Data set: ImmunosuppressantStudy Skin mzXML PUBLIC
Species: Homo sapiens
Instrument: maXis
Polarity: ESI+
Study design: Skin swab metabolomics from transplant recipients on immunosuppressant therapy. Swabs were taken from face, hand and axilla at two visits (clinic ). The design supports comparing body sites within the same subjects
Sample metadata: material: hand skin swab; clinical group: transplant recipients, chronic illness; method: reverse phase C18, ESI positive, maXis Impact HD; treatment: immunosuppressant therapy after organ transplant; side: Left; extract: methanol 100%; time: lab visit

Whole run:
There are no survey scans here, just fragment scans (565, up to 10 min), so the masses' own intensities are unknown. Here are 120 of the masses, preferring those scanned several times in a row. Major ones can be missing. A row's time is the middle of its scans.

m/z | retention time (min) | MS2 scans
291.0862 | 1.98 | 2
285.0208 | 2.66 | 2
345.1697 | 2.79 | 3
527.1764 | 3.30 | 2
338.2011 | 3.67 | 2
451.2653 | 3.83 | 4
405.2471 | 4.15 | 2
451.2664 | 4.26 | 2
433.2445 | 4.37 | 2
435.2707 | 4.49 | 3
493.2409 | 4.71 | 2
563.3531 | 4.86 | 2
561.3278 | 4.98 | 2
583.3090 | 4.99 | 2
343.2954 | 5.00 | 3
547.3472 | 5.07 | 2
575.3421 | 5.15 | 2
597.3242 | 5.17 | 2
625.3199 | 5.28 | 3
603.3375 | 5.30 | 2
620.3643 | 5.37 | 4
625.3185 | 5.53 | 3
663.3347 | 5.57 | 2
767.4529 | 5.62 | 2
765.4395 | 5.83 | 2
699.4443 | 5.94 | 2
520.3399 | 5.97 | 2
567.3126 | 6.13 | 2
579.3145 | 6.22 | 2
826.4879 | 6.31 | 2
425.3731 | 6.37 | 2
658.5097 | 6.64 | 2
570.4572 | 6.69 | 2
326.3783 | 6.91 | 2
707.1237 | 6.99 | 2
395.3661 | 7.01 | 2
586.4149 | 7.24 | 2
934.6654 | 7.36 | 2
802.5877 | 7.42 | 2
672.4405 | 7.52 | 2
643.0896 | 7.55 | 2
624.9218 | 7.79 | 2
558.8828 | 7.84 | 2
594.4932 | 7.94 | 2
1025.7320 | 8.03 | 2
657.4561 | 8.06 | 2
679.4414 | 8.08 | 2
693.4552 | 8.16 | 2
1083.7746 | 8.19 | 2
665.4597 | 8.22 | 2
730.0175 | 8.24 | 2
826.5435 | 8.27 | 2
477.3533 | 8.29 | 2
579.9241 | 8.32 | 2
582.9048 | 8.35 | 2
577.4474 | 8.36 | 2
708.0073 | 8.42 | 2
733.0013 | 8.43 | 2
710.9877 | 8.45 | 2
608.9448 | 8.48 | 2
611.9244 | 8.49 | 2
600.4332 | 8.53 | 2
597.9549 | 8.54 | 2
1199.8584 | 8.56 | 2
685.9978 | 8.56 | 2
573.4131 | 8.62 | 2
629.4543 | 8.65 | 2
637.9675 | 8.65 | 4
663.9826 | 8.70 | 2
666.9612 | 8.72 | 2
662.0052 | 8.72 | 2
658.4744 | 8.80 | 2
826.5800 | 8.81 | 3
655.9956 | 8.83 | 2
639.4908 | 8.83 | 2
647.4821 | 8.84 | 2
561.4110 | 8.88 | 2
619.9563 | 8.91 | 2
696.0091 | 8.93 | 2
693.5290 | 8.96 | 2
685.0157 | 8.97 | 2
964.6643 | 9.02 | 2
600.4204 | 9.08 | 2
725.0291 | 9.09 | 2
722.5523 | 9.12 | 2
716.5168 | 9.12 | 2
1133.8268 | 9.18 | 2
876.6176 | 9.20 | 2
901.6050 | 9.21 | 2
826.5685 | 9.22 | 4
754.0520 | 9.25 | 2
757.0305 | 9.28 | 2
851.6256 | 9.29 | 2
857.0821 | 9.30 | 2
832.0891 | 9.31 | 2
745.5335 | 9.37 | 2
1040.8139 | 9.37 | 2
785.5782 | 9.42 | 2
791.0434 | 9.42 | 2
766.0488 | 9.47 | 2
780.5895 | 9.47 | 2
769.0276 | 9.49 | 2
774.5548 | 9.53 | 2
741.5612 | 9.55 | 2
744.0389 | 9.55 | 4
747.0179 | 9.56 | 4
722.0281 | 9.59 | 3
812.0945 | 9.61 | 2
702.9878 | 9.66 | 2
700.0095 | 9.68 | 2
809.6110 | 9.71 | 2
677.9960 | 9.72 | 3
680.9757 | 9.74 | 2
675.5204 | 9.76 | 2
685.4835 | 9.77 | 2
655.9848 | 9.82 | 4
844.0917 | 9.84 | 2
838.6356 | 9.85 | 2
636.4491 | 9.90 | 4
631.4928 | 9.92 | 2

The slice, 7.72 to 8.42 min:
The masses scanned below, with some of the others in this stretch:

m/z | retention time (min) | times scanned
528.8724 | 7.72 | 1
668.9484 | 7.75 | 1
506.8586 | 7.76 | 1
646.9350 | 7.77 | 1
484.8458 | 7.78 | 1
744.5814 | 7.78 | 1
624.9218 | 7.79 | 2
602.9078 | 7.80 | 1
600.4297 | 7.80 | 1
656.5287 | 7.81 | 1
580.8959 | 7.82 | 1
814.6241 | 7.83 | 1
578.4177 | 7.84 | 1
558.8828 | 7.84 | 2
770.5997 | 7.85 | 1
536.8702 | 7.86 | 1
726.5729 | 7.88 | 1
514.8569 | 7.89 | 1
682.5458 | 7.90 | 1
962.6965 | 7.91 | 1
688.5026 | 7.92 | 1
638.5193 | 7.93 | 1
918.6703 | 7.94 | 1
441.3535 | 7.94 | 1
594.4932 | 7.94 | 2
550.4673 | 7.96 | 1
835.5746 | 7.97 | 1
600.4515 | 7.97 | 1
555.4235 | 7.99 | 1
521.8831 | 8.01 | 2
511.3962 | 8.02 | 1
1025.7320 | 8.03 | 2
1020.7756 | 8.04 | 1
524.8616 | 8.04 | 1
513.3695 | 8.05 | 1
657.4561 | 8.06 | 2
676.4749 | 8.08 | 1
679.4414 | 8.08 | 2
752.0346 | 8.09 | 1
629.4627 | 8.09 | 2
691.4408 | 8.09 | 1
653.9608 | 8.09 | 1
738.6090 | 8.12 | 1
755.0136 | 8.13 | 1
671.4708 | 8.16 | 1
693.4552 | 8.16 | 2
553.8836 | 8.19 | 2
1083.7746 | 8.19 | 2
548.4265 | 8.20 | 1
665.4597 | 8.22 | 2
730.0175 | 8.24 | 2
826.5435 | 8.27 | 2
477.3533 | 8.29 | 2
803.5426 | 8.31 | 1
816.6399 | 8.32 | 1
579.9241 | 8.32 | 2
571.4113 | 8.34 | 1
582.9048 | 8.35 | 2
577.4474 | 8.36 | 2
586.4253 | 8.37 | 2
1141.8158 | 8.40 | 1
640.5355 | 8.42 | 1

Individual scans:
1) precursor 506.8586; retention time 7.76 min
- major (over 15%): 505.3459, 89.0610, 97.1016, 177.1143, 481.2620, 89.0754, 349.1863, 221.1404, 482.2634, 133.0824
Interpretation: Fragments with one fitting formula: 97.1016 C7H13+.

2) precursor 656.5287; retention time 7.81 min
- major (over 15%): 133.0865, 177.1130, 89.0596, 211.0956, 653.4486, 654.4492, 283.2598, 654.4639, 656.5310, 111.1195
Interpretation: Ion C34H74NO10+, likely [M+NH4]+ of C34H70O10; structure open. Confidence 0.81. Likely class: Organooxygen compounds.
Assigned peaks:
- 211.0956 = C11H15O4+
- 656.5310 = precursor
Chance of each structure for C34H70O10 [M+NH4]+:
- CCCCCCCCCCCCCCCCOCCOCCOCCOCCOCCOCCOCCOCCOCCO: 0.47
- CCCCCCCCOCCOCCOCCOCCOCCOCCOCCOCCOCCOCCCCCCCC: 0.04
- CCCCCCCCCCOCCOCCOCCOCCOCCOCCOCCOCCOCCOCCCCCC: 0.03
- something else: 0.46

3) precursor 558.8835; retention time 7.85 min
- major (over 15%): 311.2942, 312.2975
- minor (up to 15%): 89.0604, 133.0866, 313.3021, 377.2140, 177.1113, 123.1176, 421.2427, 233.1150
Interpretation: Fragments with one fitting formula: 133.0866 C6H13O3+, 89.0604 C4H9O2+.

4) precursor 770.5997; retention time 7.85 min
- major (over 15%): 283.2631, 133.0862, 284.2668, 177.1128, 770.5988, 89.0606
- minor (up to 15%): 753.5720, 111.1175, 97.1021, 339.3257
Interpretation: Ion C40H84NO12+, likely [M+NH4]+ of C40H80O12; structure open. This scan alone may not settle the call. Confidence 0.90.
Assigned peaks:
- 89.0606 = C4H9O2+
- 97.1021 = C7H13+
- 111.1175 = C8H15+
- 133.0862 = C6H13O3+
- 177.1128 = C8H17O4+
- 339.3257 = C22H43O2+
- 753.5720 = C40H81O12+ (NH3 lost)
- 770.5988 = precursor
Chance of each structure for C40H80O12 [M+NH4]+:
- CCCCCCCCC=CCCCCCCCCOCCOCCOCCOCCOCCOCCOCCOCCOCCOCCOCCO (in silico): 0.18
- something else: 0.82

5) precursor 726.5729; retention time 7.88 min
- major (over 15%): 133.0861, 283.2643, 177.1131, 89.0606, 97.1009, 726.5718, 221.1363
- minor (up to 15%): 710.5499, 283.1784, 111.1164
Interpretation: Ion C38H80NO11+, likely [M+NH4]+ of C38H76O11; structure open. Confidence 0.74.
Assigned peaks:
- 97.1009 = C7H13+
- 111.1164 = C8H15+
- 283.1784 = C15H25NO4+•
- 726.5718 = precursor
Chance of each structure for C38H76O11 [M+NH4]+:
- CCCCCCCCC=CCCCCCCCCOCCOCCOCCOCCOCCOCCOCCOCCOCCOCCO: 0.40
- CCCCCCCCCCCCCCCCCCOCCOCCOCCOC=COCCOCCOCCOCCOCCOCCO: 0.09
- something else: 0.51

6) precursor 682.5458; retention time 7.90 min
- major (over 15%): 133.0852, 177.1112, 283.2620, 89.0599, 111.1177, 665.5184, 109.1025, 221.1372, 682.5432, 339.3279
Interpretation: Ion formula probably C36H76NO10+. Confidence 0.55.
Assigned peaks:
- 111.1177 = C8H15+
- 339.3279 = C22H43O2+
- 665.5184 = C36H73O10+ (NH3 lost)
- 682.5432 = precursor

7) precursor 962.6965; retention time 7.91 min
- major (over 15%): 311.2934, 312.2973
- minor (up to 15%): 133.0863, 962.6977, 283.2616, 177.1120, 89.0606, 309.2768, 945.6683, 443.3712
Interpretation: Ion C48H100NO17+, likely [M+NH4]+ of C48H96O17; structure open. Confidence 0.81.
Assigned peaks:
- 133.0863 = C6H13O3+
- 177.1120 = C8H17O4+
- 962.6977 = precursor
Chance of each structure for C48H96O17 [M+NH4]+:
- CCCCCCCCCCCCCCCCCC(=O)OCCOCCOCCOCCOCCOCCOCCOCCOCCOCCOCCOCCOCCOCCOCCO (in silico): 0.16
- something else: 0.84

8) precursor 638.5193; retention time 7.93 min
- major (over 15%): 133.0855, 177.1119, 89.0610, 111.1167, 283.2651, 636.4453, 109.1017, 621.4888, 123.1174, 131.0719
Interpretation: [M+NH4]+ of C34H68O9; a weak lead is CCCCCCCCC=CCCCCCCCCOCCOCCOCCOCCOCCOCCOCCOCCO or something close to it. Confidence 0.51.
Assigned peaks:
- 109.1017 = C8H13+
- 111.1167 = C8H15+
- 123.1174 = C9H15+

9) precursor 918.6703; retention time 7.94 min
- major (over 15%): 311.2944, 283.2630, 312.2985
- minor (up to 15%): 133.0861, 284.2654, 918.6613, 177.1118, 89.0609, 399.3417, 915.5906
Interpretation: [M+NH4]+ of C46H92O16; a weak lead is CCCCCCCCCCCCCCCCCC(=O)OCCOCCOCCOCCOCCOCCOCCOCCOCCOCCOCCOCCOCCOCCO or something close to it. Confidence 0.58.
Assigned peaks:
- 133.0861 = C6H13O3+
- 177.1118 = C8H17O4+

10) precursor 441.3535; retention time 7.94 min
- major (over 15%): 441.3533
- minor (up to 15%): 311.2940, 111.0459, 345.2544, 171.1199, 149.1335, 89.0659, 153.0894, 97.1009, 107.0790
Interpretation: Ion formula probably C24H50NaO5+. This ion alone may not settle the call.

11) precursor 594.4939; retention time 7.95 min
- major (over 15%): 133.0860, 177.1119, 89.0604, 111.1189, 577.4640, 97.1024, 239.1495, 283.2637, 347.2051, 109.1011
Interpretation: Ion formula probably C32H68NO8+. Confidence 0.79.
Assigned peaks:
- 109.1011 = C8H13+
- 239.1495 = C10H23O6+
- 577.4640 = C32H65O8+ (NH3 lost)

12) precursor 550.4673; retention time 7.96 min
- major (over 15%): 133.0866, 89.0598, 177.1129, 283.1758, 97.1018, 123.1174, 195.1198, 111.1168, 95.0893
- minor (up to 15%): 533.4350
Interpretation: [M+NH4]+ of C30H60O7; a weak lead is CCCCCCCCC=CCCCCCCCCOCCOCCOCCOCCOCCOCCO or something close to it. Confidence 0.53. Likely class: Organooxygen compounds.
Assigned peaks:
- 97.1018 = C7H13+
- 111.1168 = C8H15+
- 123.1174 = C9H15+
- 283.1758 = C12H27O7+

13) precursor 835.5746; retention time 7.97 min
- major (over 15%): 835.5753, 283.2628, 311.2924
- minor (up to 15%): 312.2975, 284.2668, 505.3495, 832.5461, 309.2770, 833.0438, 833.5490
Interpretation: The ion is C42H84NaO14+. This ion alone may not settle the call.

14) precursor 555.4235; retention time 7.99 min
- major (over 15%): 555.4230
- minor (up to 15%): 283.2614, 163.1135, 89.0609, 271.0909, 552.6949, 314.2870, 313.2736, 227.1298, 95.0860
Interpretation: Comes out with scan 12, and together they fit one molecule, C30H60O7, as [M+NH4]+ there and [M+Na]+ here. The ion is then C30H60NaO7+.

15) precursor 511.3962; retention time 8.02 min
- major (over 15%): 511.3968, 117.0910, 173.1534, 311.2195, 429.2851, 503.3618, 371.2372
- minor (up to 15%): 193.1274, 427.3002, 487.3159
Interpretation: Ion formula probably C28H56NaO6+. This ion alone may not settle the call.

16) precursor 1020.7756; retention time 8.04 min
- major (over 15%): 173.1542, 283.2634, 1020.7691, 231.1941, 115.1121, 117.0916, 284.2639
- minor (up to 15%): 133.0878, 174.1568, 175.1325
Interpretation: Fragments with one fitting formula: 173.1542 C10H21O2+, 117.0916 C6H13O2+, 115.1121 C7H15O+.

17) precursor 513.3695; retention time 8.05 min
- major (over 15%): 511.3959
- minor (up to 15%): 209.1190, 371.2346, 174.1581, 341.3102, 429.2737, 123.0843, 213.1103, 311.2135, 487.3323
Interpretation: Unknown.

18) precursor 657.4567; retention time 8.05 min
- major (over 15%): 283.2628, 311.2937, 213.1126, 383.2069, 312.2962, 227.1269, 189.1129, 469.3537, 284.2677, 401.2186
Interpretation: Ion formula probably C36H65O10+.
Assigned peaks:
- 189.1129 = C9H17O4+
- 213.1126 = C11H17O4+
- 227.1269 = C12H19O4+
- 383.2069 = C20H31O7+
- 401.2186 = C20H33O8+
- 469.3537 = C27H49O6+ (C9H16O4 lost)

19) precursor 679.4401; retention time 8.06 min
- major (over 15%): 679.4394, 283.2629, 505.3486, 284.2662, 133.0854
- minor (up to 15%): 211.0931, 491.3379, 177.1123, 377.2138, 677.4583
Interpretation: Ion formula probably C36H64NaO10+.
Assigned peaks:
- 211.0931 = C9H16NaO4+
- 377.2138 = C16H34NaO8+
- 491.3379 = C29H47O6+
- 505.3486 = C28H50NaO6+ (C8H14O4 lost)
- 679.4394 = precursor

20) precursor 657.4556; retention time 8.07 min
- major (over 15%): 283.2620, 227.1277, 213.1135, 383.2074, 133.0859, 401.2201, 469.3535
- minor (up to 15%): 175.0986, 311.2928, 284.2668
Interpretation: Ion formula probably C36H65O10+.
Assigned peaks:
- 213.1135 = C11H17O4+
- 227.1277 = C12H19O4+
- 383.2074 = C20H31O7+
- 469.3535 = C27H49O6+ (C9H16O4 lost)

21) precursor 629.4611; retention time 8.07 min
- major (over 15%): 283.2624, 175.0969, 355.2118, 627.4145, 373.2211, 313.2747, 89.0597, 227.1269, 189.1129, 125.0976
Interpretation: Reads as siloxane background ion. This scan alone may not settle the call. Confidence 0.93.

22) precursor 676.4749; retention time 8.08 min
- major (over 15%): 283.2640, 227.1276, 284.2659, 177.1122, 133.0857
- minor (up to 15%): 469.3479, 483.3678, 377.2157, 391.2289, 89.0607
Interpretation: Fragments with one fitting formula: 89.0607 C4H9O2+.

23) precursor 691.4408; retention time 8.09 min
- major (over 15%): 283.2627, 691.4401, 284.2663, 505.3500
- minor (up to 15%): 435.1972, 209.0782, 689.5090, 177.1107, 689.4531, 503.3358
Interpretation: Ion formula probably C37H64NaO10+.
Assigned peaks:
- 209.0782 = C9H14NaO4+
- 435.1972 = C21H32NaO8+
- 691.4401 = precursor

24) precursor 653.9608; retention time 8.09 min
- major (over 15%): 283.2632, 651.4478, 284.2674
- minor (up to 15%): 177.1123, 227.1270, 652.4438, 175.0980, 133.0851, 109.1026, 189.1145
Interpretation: No confident match or formula.

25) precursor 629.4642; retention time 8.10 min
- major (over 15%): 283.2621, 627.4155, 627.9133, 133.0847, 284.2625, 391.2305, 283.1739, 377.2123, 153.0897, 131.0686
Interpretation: Reads as siloxane background ion. This scan alone may not settle the call. Confidence 0.93.

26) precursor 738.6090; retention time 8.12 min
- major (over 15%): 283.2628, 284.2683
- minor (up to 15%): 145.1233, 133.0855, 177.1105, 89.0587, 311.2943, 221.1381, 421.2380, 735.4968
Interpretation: Ion formula probably C40H84NO10+. Confidence 0.55.
Assigned peaks:
- 145.1233 = C8H17O2+

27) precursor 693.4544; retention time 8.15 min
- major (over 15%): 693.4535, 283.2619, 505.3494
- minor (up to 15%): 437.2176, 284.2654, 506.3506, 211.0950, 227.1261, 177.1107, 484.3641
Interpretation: Ion formula probably C37H66NaO10+.
Assigned peaks:
- 211.0950 = C9H16NaO4+
- 227.1261 = C10H20NaO4+
- 437.2176 = C21H34NaO8+
- 693.4535 = precursor

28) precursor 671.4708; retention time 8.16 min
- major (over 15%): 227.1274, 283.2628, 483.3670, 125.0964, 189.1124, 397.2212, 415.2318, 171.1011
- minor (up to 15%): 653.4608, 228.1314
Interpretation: Ion formula probably C37H67O10+.
Assigned peaks:
- 125.0964 = C8H13O+
- 171.1011 = C9H15O3+
- 189.1124 = C9H17O4+
- 227.1274 = C12H19O4+
- 397.2212 = C21H33O7+
- 415.2318 = C21H35O8+
- 483.3670 = C28H51O6+ (C9H16O4 lost)
- 653.4608 = C37H65O9+ (H2O lost)

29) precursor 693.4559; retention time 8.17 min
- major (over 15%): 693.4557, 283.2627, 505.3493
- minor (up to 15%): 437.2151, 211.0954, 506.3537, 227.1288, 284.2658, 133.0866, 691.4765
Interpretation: Ion formula probably C37H66NaO10+.
Assigned peaks:
- 227.1288 = C12H19O4+
- 437.2151 = C21H34NaO8+
- 693.4557 = precursor

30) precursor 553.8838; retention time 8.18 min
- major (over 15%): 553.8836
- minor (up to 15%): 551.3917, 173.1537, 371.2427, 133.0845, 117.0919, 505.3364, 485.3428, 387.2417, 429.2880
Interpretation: Fragments with one fitting formula: 117.0919 C6H13O2+.

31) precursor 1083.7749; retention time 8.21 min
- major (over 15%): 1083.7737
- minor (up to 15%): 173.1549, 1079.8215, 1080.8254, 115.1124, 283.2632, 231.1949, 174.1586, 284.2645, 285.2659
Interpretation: Fragments with one fitting formula: 115.1124 C7H15O+.

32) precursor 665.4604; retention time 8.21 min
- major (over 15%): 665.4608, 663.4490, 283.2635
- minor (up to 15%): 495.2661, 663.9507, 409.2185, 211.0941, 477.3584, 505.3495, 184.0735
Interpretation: The ion is C36H66NaO9+. This scan alone may not settle the call.

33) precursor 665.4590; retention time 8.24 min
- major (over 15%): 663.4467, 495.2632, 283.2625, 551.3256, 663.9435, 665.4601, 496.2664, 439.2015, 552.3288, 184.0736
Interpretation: The ion is C36H66NaO9+. This scan alone may not settle the call.

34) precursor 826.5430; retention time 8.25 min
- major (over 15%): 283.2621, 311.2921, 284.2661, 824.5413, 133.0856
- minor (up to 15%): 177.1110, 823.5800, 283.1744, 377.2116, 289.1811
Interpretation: A weak lead: PI 32:1, C41H77O13P, [M+NH4]+. This scan alone may not settle the call. Confidence 0.65.
Assigned peaks:
- 133.0856 = C6H13O3+
- 283.1744 = C12H27O7+
- 289.1811 = C18H25O3+
- 377.2116 = C25H29O3+

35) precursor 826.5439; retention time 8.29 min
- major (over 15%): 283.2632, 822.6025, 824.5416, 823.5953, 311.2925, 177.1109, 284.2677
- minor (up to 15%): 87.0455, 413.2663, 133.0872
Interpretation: Ion formula probably C41H81NO13P+. This scan alone may not settle the call.

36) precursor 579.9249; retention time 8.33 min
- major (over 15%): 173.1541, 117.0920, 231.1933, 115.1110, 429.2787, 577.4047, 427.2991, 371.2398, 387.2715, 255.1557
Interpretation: Fragments with one fitting formula: 173.1541 C10H21O2+, 117.0920 C6H13O2+.

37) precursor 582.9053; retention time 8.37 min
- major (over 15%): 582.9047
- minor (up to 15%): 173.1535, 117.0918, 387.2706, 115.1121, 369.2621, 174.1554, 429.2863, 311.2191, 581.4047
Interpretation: Fragments with one fitting formula: 117.0918 C6H13O2+, 115.1121 C7H15O+.

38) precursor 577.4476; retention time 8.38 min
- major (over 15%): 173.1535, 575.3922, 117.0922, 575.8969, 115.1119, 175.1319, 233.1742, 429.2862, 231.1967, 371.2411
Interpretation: Ion formula probably C35H61O6+. This scan alone may not settle the call.

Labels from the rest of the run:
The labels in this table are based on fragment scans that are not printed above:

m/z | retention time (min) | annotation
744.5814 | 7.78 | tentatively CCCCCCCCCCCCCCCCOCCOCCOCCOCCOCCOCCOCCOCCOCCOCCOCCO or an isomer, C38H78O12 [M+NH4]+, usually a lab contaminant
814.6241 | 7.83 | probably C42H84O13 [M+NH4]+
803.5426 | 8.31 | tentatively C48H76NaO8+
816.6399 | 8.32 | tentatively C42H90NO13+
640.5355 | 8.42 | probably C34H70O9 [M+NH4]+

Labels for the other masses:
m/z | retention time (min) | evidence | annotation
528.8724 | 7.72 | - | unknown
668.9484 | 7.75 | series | probably an ethoxylated polymer, in a series with steps of C2H4O
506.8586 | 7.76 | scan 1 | unknown
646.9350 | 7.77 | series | probably an ethoxylated polymer, in a series with steps of C2H4O
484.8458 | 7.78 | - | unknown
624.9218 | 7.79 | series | probably an ethoxylated polymer, in a series with steps of C2H4O
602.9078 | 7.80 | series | probably an ethoxylated polymer, in a series with steps of C2H4O
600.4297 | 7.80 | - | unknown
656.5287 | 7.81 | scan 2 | probably C34H70O10 [M+NH4]+
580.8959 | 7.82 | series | probably an ethoxylated polymer, in a series with steps of C2H4O
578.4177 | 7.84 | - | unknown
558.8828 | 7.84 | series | probably an ethoxylated polymer, in a series with steps of C2H4O
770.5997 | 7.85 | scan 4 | probably C40H80O12 [M+NH4]+
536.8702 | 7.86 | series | probably an ethoxylated polymer, in a series with steps of C2H4O
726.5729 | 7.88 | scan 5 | probably C38H76O11 [M+NH4]+
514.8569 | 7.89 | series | probably an ethoxylated polymer, in a series with steps of C2H4O
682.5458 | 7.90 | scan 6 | tentatively C36H76NO10+
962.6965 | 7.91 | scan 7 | probably C48H96O17 [M+NH4]+
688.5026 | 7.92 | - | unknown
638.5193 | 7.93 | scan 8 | tentatively CCCCCCCCC=CCCCCCCCCOCCOCCOCCOCCOCCOCCOCCOCCO or an isomer, C34H68O9 [M+NH4]+, usually a lab contaminant
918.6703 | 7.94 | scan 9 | tentatively CCCCCCCCCCCCCCCCCC(=O)OCCOCCOCCOCCOCCOCCOCCOCCOCCOCCOCCOCCOCCOCCO or an isomer, C46H92O16 [M+NH4]+, usually a lab contaminant
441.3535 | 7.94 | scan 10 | tentatively C24H50NaO5+
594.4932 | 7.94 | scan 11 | tentatively C32H68NO8+
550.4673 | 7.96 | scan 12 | tentatively CCCCCCCCC=CCCCCCCCCOCCOCCOCCOCCOCCOCCO or an isomer, C30H60O7 [M+NH4]+, usually a lab contaminant
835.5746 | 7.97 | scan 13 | probably C42H84NaO14+
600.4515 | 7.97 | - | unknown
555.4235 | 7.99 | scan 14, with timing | probably [M+Na]+ of the molecule that gives 550.4673 (tentatively CCCCCCCCC=CCCCCCCCCOCCOCCOCCOCCOCCOCCO or an isomer), usually a lab contaminant
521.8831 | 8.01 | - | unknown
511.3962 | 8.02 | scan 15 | tentatively C28H56NaO6+
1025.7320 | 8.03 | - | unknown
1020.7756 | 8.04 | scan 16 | unknown
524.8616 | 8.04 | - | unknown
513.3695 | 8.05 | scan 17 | unknown
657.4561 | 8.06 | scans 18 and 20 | tentatively C36H65O10+
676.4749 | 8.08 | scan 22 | unknown
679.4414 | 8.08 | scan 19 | tentatively C36H64NaO10+
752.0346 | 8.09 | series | probably an ethoxylated polymer, in a series with steps of C2H4O
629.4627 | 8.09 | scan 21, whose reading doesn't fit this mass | unknown
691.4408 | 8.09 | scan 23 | tentatively C37H64NaO10+
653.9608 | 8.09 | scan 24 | unknown
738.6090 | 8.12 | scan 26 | tentatively C40H84NO10+
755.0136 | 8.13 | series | probably an ethoxylated polymer, in a series with steps of C2H4O
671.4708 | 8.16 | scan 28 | tentatively C37H67O10+
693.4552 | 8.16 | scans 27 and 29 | tentatively C37H66NaO10+
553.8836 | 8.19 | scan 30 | unknown
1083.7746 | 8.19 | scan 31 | unknown
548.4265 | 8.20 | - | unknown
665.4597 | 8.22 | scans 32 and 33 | probably C36H66NaO9+
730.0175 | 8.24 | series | probably an ethoxylated polymer, in a series with steps of C2H4O
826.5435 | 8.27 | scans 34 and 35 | tentatively PI 32:1, C41H77O13P [M+NH4]+
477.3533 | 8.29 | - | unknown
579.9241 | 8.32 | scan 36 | unknown
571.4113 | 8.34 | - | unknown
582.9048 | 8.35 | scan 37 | unknown
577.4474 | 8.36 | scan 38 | tentatively C35H61O6+
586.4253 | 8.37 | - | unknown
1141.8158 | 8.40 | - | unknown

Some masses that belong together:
- At 7.96 min, 2 masses probably come from one molecule, tentatively CCCCCCCCC=CCCCCCCCCOCCOCCOCCOCCOCCOCCO or an isomer (C30H60O7), usually a lab contaminant: 550.4673 [M+NH4]+ and 555.4235 [M+Na]+.